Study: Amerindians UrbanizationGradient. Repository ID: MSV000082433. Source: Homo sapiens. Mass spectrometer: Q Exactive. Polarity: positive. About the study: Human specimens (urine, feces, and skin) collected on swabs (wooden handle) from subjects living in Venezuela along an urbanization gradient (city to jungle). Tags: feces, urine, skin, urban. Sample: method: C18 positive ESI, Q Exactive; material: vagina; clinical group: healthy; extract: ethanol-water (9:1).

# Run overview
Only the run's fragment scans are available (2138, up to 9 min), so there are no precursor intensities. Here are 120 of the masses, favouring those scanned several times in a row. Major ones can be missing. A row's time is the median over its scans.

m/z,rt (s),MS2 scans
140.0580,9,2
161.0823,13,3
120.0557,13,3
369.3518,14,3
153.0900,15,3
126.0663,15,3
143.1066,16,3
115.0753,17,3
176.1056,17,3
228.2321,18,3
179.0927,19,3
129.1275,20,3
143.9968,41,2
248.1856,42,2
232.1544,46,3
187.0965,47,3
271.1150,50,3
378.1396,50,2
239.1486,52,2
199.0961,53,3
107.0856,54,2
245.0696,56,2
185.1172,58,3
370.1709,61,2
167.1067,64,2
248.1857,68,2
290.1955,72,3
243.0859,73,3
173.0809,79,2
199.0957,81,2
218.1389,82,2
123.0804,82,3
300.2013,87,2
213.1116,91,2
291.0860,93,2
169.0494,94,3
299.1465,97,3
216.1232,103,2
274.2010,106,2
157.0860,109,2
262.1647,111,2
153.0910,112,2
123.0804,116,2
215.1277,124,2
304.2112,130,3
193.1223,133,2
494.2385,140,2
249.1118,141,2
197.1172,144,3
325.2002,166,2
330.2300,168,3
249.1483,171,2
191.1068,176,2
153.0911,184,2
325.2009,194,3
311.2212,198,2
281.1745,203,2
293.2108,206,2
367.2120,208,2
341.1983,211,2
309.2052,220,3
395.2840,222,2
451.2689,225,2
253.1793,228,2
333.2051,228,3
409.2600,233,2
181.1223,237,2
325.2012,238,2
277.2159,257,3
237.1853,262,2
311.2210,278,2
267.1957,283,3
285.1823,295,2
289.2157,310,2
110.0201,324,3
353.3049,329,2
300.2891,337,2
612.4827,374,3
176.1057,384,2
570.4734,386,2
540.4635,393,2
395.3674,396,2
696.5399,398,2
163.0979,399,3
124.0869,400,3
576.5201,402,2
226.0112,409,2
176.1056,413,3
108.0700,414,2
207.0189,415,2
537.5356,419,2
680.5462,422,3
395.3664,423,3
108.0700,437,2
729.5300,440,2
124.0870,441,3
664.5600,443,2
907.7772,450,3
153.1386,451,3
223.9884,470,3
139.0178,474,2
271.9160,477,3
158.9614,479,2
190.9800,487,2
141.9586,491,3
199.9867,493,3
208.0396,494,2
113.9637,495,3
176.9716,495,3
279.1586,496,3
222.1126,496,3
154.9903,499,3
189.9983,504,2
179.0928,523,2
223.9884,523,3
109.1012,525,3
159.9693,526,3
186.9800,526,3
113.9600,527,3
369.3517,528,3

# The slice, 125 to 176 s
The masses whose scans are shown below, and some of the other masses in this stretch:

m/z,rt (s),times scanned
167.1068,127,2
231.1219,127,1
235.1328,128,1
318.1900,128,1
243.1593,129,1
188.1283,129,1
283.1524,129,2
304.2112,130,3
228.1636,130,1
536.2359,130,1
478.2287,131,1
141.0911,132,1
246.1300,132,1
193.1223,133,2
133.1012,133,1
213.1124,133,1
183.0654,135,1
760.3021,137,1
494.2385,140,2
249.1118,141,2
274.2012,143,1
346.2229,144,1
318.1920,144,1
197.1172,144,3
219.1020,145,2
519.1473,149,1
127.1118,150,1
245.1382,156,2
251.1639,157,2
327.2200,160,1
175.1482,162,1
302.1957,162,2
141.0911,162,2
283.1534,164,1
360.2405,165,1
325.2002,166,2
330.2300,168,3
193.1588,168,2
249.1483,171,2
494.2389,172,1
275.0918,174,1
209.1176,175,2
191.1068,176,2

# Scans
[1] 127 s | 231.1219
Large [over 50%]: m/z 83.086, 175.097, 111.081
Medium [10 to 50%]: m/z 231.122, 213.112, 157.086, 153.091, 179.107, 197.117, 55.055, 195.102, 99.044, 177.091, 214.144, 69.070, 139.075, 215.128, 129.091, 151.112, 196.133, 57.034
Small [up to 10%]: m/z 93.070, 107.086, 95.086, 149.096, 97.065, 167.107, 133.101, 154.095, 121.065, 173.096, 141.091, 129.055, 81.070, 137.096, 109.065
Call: Ion C11H19O5+, likely [M+H]+ of C11H18O5; structure open. (p = 0.86).
Peak assignments:
  55.055 C4H7+
  57.034 C3H5O+
  69.070 C5H9+
  81.070 C6H9+
  83.086 C6H11+
  93.070 C7H9+
  95.086 C7H11+
  97.065 C6H9O+
  99.044 C5H7O2+
  107.086 C8H11+
  109.065 C7H9O+
  111.081 C7H11O+
  121.065 C8H9O+
  129.055 C6H9O3+
  129.091 C7H13O2+
  137.096 C9H13O+ (C2H6O4 lost)
  139.075 C8H11O2+ (C3H8O3 lost)
  141.091 C8H13O2+ (C3H6O3 lost)
  149.096 C10H13O+
  151.112 C10H15O+ (CH4O4 lost)
  153.091 C9H13O2+ (C2H6O3 lost)
  157.086 C8H13O3+ (C3H6O2 lost)
  167.107 C10H15O2+ (CH2O2 + H2O lost)
  175.097 C8H15O4+ (C3H4O lost)
  177.091 C11H13O2+ (3 H2O lost)
  195.102 C11H15O3+ (2 H2O lost)
  213.112 C11H17O4+ (H2O lost)
  231.122 C11H19O5+ (precursor)
Candidates for C11H18O5 [M+H]+, with the chance of each:
  0.28 8-(oxiran-2-ylmethoxy)-8-oxooctanoic acid, O=C(O)CCCCCCC(=O)OCC1CO1
  0.72 other

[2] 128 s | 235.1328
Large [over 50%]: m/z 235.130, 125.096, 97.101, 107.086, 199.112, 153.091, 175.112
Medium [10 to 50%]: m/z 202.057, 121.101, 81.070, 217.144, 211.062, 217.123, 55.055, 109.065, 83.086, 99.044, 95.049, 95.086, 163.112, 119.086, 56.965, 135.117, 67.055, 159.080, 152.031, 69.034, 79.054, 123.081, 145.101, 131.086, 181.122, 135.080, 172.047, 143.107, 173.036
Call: The ion is C14H19O3+. (p = 1.00).
Peak assignments:
  55.055 C4H7+
  67.055 C5H7+
  69.034 C4H5O+
  79.054 C6H7+
  81.070 C6H9+
  83.086 C6H11+
  95.049 C6H7O+
  95.086 C7H11+
  97.101 C7H13+
  99.044 C5H7O2+
  107.086 C8H11+
  109.065 C7H9O+
  119.086 C9H11+
  131.086 C10H11+
  135.080 C9H11O+
  135.117 C10H15+
  143.107 C8H15O2+ (C6H4O lost)
  145.101 C11H13+ (C3H6O3 lost)
  153.091 C9H13O2+ (C5H6O lost)
  159.080 C11H11O+ (C3H8O2 lost)
  163.112 C11H15O+ (C3H4O2 lost)
  175.112 C12H15O+ (C2H4O2 lost)
  181.122 C11H17O2+ (C3H2O lost)
  199.112 C14H15O+ (2 H2O lost)
  217.123 C14H17O2+ (H2O lost)
  235.130 C14H19O3+ (precursor)

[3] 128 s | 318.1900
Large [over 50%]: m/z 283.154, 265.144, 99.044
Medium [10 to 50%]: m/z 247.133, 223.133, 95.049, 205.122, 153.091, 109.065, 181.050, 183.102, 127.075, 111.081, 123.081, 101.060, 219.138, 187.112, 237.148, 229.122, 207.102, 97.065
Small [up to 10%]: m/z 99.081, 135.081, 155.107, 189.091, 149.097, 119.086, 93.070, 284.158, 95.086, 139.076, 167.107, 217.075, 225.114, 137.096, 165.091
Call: Ion C15H28NO6+, likely [M+NH4]+ of C15H24O6; structure open. (p = 0.96).
Peak assignments:
  93.070 C7H9+
  95.049 C6H7O+
  95.086 C7H11+
  97.065 C6H9O+
  99.044 C5H7O2+
  99.081 C6H11O+
  101.060 C5H9O2+
  109.065 C7H9O+
  111.081 C7H11O+
  119.086 C9H11+
  127.075 C7H11O2+
  135.081 C9H11O+
  137.096 C9H13O+
  139.076 C8H11O2+
  149.097 C10H13O+
  153.091 C9H13O2+
  155.107 C9H15O2+
  165.091 C10H13O2+
  167.107 C10H15O2+
  183.102 C10H15O3+
  187.112 C13H15O+
  189.091 C12H13O2+
  205.122 C13H17O2+
  207.102 C12H15O3+
  219.138 C14H19O2+
  223.133 C13H19O3+
  225.114 C12H17O4+
  229.122 C15H17O2+
  237.148 C14H21O3+
  247.133 C15H19O3+
  265.144 C15H21O4+ (2 H2O + NH3 lost)
  283.154 C15H23O5+ (H2O + NH3 lost)

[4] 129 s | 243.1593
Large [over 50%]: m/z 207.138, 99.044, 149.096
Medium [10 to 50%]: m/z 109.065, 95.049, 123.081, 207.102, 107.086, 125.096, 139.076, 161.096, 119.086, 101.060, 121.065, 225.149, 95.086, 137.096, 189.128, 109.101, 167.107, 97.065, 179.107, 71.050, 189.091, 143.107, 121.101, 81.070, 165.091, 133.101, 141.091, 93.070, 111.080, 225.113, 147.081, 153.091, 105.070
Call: Ion C13H23O4+, likely [M+H]+ of C13H22O4; structure open. (p = 0.91).
Peak assignments:
  71.050 C4H7O+
  81.070 C6H9+
  93.070 C7H9+
  95.049 C6H7O+
  95.086 C7H11+
  97.065 C6H9O+
  99.044 C5H7O2+
  101.060 C5H9O2+
  105.070 C8H9+
  107.086 C8H11+
  109.065 C7H9O+
  109.101 C8H13+
  111.080 C7H11O+
  119.086 C9H11+
  121.065 C8H9O+
  137.096 C9H13O+
  139.076 C8H11O2+
  141.091 C8H13O2+
  143.107 C8H15O2+
  147.081 C10H11O+
  149.096 C10H13O+
  153.091 C9H13O2+ (C4H10O2 lost)
  161.096 C11H13O+
  165.091 C10H13O2+
  167.107 C10H15O2+ (C3H8O2 lost)
  179.107 C11H15O2+
  189.128 C13H17O+ (3 H2O lost)
  207.138 C13H19O2+ (2 H2O lost)
  225.149 C13H21O3+ (H2O lost)

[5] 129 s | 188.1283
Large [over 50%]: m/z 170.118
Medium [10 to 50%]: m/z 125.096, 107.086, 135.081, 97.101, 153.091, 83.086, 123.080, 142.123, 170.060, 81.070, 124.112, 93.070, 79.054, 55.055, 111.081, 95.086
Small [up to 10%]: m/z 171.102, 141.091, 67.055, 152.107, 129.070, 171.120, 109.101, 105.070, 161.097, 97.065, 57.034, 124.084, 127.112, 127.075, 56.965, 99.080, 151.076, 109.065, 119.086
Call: Ion C9H18NO3+, likely [M+H]+ of C9H17NO3; structure open. (p = 0.94). Likely class: Fatty Acyls.
Peak assignments:
  55.055 C4H7+
  57.034 C3H5O+
  67.055 C5H7+
  79.054 C6H7+
  81.070 C6H9+
  83.086 C6H11+
  93.070 C7H9+
  95.086 C7H11+ (C2H7NO3 lost)
  97.065 C6H9O+ (C3H9NO2 lost)
  97.101 C7H13+ (C2H5NO3 lost)
  99.080 C6H11O+ (C3H7NO2 lost)
  105.070 C8H9+
  107.086 C8H11+
  109.065 C7H9O+
  109.101 C8H13+ (CH5NO3 lost)
  111.081 C7H11O+ (C2H7NO2 lost)
  124.112 C8H14N+ (CH2O2 + H2O lost)
  127.075 C7H11O2+ (C2H7NO lost)
  127.112 C8H15O+ (CH3NO2 lost)
  135.081 C9H11O+ (2 H2O + NH3 lost)
  141.091 C8H13O2+ (CH5NO lost)
  142.123 C8H16NO+ (CH2O2 lost)
  152.107 C9H14NO+ (2 H2O lost)
  153.091 C9H13O2+ (H2O + NH3 lost)
  170.118 C9H16NO2+ (H2O lost)
  171.102 C9H15O3+ (NH3 lost)
Candidates for C9H17NO3 [M+H]+, with the chance of each:
  0.52 9-amino-9-oxononanoic acid, NC(=O)CCCCCCCC(=O)O
  0.07 8-amino-7-oxononanoic acid, CC(N)C(=O)CCCCCC(=O)O
  0.05 8-amino-2-methyl-8-oxooctanoic acid, CC(CCCCCC(N)=O)C(=O)O
  0.36 other

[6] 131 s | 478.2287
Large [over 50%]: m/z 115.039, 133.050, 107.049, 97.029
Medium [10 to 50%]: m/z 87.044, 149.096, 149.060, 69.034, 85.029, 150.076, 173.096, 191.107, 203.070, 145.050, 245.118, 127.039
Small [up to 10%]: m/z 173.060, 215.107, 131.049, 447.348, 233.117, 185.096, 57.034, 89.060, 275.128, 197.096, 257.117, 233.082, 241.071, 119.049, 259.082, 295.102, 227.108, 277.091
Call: Level 2: C21H32O11 | [M+NH4]+ | CC(CCc1ccc(O)cc1)OC1OC(COC2OCC(O)(CO)C2O)C(O)C(O)C1O Stereochemistry is not determined. Class: Lipids and lipid-like molecules > Fatty Acyls.
Peak assignments:
  57.034 C3H5O+
  69.034 C4H5O+
  85.029 C4H5O2+
  87.044 C4H7O2+
  97.029 C5H5O2+
  107.049 C7H7O+
  115.039 C5H7O3+
  119.049 C8H7O+
  127.039 C6H7O3+
  131.049 C9H7O+
  133.050 C5H9O4+
  145.050 C6H9O4+
  149.060 C9H9O2+
  149.096 C10H13O+
  150.076 C5H12NO4+
  173.060 C11H9O2+
  173.096 C12H13O+
  185.096 C13H13O+
  191.107 C12H15O2+
  197.096 C14H13O+
  203.070 C12H11O3+
  215.107 C14H15O2+
  227.108 C15H15O2+
  233.082 C13H13O4+
  233.117 C14H17O3+
  245.118 C15H17O3+

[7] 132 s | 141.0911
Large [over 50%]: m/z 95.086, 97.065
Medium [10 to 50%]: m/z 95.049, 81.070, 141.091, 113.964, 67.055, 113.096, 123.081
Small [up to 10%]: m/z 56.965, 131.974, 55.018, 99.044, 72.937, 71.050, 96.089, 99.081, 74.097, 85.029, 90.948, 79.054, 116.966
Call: The ion is C8H13O2+. (p = 0.99).
Peak assignments:
  55.018 C3H3O+ (C5H10O lost)
  67.055 C5H7+ (C3H6O2 lost)
  71.050 C4H7O+ (C4H6O lost)
  81.070 C6H9+ (C2H4O2 lost)
  95.049 C6H7O+ (C2H6O lost)
  95.086 C7H11+ (CH2O2 lost)
  97.065 C6H9O+ (C2H4O lost)
  99.044 C5H7O2+ (C3H6 lost)
  113.096 C7H13O+ (CO lost)
  141.091 C8H13O2+ (precursor)

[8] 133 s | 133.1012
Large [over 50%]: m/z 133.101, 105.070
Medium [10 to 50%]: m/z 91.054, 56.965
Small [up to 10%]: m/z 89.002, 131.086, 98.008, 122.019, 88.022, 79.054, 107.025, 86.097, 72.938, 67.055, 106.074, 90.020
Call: The ion is C10H13+. (p = 1.00).
Peak assignments:
  67.055 C5H7+ (C5H6 lost)
  79.054 C6H7+ (C4H6 lost)
  91.054 C7H7+ (C3H6 lost)
  105.070 C8H9+ (C2H4 lost)

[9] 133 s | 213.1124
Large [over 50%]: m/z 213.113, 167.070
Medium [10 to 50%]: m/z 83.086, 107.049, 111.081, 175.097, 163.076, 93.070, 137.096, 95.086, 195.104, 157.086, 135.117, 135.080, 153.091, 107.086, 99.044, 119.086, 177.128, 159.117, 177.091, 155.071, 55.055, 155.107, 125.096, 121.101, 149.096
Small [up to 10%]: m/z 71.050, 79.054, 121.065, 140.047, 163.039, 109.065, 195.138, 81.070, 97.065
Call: The ion is C11H17O4+. (p = 1.00).
Peak assignments:
  55.055 C4H7+
  71.050 C4H7O+
  79.054 C6H7+
  81.070 C6H9+
  83.086 C6H11+
  93.070 C7H9+
  95.086 C7H11+
  97.065 C6H9O+
  99.044 C5H7O2+
  107.049 C7H7O+
  107.086 C8H11+
  109.065 C7H9O+
  111.081 C7H11O+
  119.086 C9H11+ (C2H6O4 lost)
  121.065 C8H9O+ (C3H8O3 lost)
  135.080 C9H11O+ (C2H6O3 lost)
  135.117 C10H15+ (CH2O4 lost)
  137.096 C9H13O+ (C2H4O3 lost)
  140.047 C7H8O3+•
  149.096 C10H13O+ (CH2O2 + H2O lost)
  153.091 C9H13O2+ (C2H4O2 lost)
  155.071 C8H11O3+ (C3H6O lost)
  155.107 C9H15O2+ (C2H2O2 lost)
  157.086 C8H13O3+ (C3H4O lost)
  163.076 C10H11O2+
  167.070 C9H11O3+ (C2H6O lost)
  175.097 C8H15O4+ (C3H2 lost)
  177.091 C11H13O2+ (2 H2O lost)
  213.113 C11H17O4+ (precursor)

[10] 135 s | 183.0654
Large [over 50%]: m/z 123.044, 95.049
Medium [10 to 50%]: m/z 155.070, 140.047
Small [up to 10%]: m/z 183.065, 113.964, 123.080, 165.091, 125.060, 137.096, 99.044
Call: Ion C9H11O4+, likely [M+H]+ of C9H10O4; structure open. (p = 0.97).
Peak assignments:
  95.049 C6H7O+ (C3H4O3 lost)
  123.044 C7H7O2+ (C2H4O2 lost)
  125.060 C7H9O2+ (C2H2O2 lost)
  140.047 C7H8O3+•
  155.070 C8H11O3+ (CO lost)
  183.065 C9H11O4+ (precursor)
Candidates for C9H10O4 [M+H]+, with the chance of each:
  0.29 Syringaldehyde, COc1cc(C=O)cc(OC)c1O
  0.03 5-hydroxy-2,4-dimethoxybenzaldehyde, COc1cc(OC)c(C=O)cc1O
  0.03 4-hydroxy-2,5-dimethoxybenzaldehyde, COc1cc(C=O)c(OC)cc1O
  0.65 other

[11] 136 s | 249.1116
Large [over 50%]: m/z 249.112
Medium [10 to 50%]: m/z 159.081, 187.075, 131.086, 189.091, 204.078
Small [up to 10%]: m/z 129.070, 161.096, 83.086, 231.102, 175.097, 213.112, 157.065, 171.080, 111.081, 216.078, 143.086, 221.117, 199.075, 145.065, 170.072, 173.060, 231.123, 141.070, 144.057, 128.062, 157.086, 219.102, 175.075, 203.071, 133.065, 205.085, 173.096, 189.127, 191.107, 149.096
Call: The ion is C14H17O4+. (p = 1.00).
Peak assignments:
  83.086 C6H11+
  111.081 C7H11O+
  129.070 C10H9+
  131.086 C10H11+
  133.065 C9H9O+
  141.070 C11H9+
  143.086 C11H11+
  145.065 C10H9O+
  149.096 C10H13O+
  157.065 C11H9O+ (C3H8O3 lost)
  157.086 C8H13O3+ (C6H4O lost)
  159.081 C11H11O+ (C3H6O3 lost)
  161.096 C11H13O+ (C3H4O3 lost)
  170.072 C12H10O+•
  171.080 C12H11O+ (C2H6O3 lost)
  173.060 C11H9O2+ (C3H8O2 lost)
  173.096 C12H13O+ (C2H4O3 lost)
  175.075 C11H11O2+ (C3H6O2 lost)
  187.075 C12H11O2+ (C2H6O2 lost)
  189.091 C12H13O2+ (C2H4O2 lost)
  191.107 C12H15O2+ (C2H2O2 lost)
  199.075 C13H11O2+
  203.071 C12H11O3+ (C2H6O lost)
  204.078 C12H12O3+•
  205.085 C12H13O3+ (C2H4O lost)
  216.078 C13H12O3+•
  219.102 C13H15O3+ (CH2O lost)
  221.117 C13H17O3+ (CO lost)
  231.102 C14H15O3+ (H2O lost)
  249.112 C14H17O4+ (precursor)

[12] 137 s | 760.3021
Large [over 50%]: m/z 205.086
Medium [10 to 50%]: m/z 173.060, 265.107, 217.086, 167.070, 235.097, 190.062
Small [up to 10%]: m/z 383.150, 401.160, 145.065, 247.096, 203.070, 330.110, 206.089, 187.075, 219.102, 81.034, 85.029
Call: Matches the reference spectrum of Eleutheroside E. Formula C34H46O18, ion [M+NH4]+, structure COc1cc(C2OCC3C(c4cc(OC)c(OC5OC(CO)C(O)C(O)C5O)c(OC)c4)OCC23)cc(OC)c1OC1OC(CO)C(O)C(O)C1O. Regioisomers cannot be ruled out by MS2. Belongs to Lignan glycosides.
Peak assignments:
  167.070 C9H11O3+
  173.060 C11H9O2+
  190.062 C11H10O3+•
  203.070 C12H11O3+
  205.086 C12H13O3+
  217.086 C13H13O3+
  219.102 C13H15O3+
  235.097 C13H15O4+
  247.096 C14H15O4+
  265.107 C14H17O5+
  383.150 C22H23O6+
  401.160 C22H25O7+

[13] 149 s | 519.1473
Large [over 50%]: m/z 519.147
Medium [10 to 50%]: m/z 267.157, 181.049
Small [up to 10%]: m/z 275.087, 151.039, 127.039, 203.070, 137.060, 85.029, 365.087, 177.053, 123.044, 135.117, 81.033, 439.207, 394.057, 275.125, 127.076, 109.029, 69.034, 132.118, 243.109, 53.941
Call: By mass alone: 135.117 C10H15+, 127.076 C7H11O2+, 123.044 C7H7O2+, 109.029 C6H5O2+, 85.029 C4H5O2+, 69.034 C4H5O+. Formula candidates: C23H28NaO12+ 0.27.

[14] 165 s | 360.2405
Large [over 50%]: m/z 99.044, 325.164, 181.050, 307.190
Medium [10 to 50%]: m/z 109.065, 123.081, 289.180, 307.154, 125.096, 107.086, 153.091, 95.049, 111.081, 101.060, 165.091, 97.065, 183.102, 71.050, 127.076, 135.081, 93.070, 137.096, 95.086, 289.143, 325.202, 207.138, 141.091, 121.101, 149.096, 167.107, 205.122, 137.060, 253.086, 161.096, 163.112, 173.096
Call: Ion C18H34NO6+, likely [M+NH4]+ of C18H30O6; structure open. (p = 0.78).
Peak assignments:
  71.050 C4H7O+
  93.070 C7H9+
  95.049 C6H7O+
  95.086 C7H11+
  97.065 C6H9O+
  99.044 C5H7O2+
  101.060 C5H9O2+
  107.086 C8H11+
  109.065 C7H9O+
  111.081 C7H11O+
  127.076 C7H11O2+
  135.081 C9H11O+
  137.060 C8H9O2+
  137.096 C9H13O+
  141.091 C8H13O2+
  149.096 C10H13O+
  153.091 C9H13O2+
  161.096 C11H13O+
  163.112 C11H15O+
  165.091 C10H13O2+
  167.107 C10H15O2+
  173.096 C12H13O+
  181.050 C9H9O4+
  183.102 C10H15O3+
  289.180 C18H25O3+
  307.190 C18H27O4+ (2 H2O + NH3 lost)
  325.202 C18H29O5+ (H2O + NH3 lost)

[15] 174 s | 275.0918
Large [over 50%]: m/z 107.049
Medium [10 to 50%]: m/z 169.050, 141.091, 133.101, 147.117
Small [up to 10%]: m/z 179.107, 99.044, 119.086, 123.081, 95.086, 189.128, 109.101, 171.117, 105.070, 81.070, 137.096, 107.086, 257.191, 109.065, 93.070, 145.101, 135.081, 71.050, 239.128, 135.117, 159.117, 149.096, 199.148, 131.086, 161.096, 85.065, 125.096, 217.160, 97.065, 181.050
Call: Ion C15H15O5+, likely [M+H]+ of C15H14O5; structure open. This scan alone may not settle the call. (p = 0.85).
Peak assignments:
  71.050 C4H7O+
  81.070 C6H9+
  93.070 C7H9+
  95.086 C7H11+
  99.044 C5H7O2+
  105.070 C8H9+
  107.049 C7H7O+
  107.086 C8H11+
  109.065 C7H9O+
  119.086 C9H11+
  135.081 C9H11O+
  145.101 C11H13+
  169.050 C8H9O4+
Candidates for C15H14O5 [M+H]+, with the chance of each:
  0.29 phloretin, O=C(CCc1ccc(O)cc1)c1c(O)cc(O)cc1O
  0.71 other

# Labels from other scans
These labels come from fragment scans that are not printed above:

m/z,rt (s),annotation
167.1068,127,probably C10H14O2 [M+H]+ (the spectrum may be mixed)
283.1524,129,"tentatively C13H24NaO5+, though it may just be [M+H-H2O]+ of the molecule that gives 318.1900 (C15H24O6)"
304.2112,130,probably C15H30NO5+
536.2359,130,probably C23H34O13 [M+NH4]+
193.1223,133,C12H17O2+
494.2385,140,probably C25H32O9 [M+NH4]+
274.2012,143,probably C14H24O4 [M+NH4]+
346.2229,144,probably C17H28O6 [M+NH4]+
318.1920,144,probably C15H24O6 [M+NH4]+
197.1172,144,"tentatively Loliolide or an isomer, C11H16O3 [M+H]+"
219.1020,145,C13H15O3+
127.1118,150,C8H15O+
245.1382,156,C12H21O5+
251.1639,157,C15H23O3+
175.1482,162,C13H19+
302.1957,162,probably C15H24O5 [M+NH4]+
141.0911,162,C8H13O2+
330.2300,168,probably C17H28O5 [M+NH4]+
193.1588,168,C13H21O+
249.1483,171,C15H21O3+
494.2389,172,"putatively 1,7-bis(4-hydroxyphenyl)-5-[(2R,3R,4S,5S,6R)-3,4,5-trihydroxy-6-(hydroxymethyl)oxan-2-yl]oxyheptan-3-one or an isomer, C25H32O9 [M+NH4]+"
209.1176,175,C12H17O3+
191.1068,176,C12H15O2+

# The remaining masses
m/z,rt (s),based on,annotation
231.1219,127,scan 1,probably C11H18O5 [M+H]+
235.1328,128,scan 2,C14H19O3+
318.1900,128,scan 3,probably C15H24O6 [M+NH4]+
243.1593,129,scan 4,probably C13H22O4 [M+H]+
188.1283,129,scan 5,probably C9H17NO3 [M+H]+
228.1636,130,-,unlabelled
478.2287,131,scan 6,"putatively CC(CCc1ccc(O)cc1)OC1OC(COC2OCC(O)(CO)C2O)C(O)C(O)C1O or an isomer, C21H32O11 [M+NH4]+"
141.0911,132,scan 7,C8H13O2+
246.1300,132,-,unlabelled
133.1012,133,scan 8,C10H13+
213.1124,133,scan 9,C11H17O4+
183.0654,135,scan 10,probably C9H10O4 [M+H]+
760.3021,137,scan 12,"putatively Eleutheroside E or an isomer, C34H46O18 [M+NH4]+"
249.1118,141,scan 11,C14H17O4+
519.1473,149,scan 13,unlabelled
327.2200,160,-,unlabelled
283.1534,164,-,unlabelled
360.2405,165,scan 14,probably C18H30O6 [M+NH4]+
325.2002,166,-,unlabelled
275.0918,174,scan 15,probably C15H14O5 [M+H]+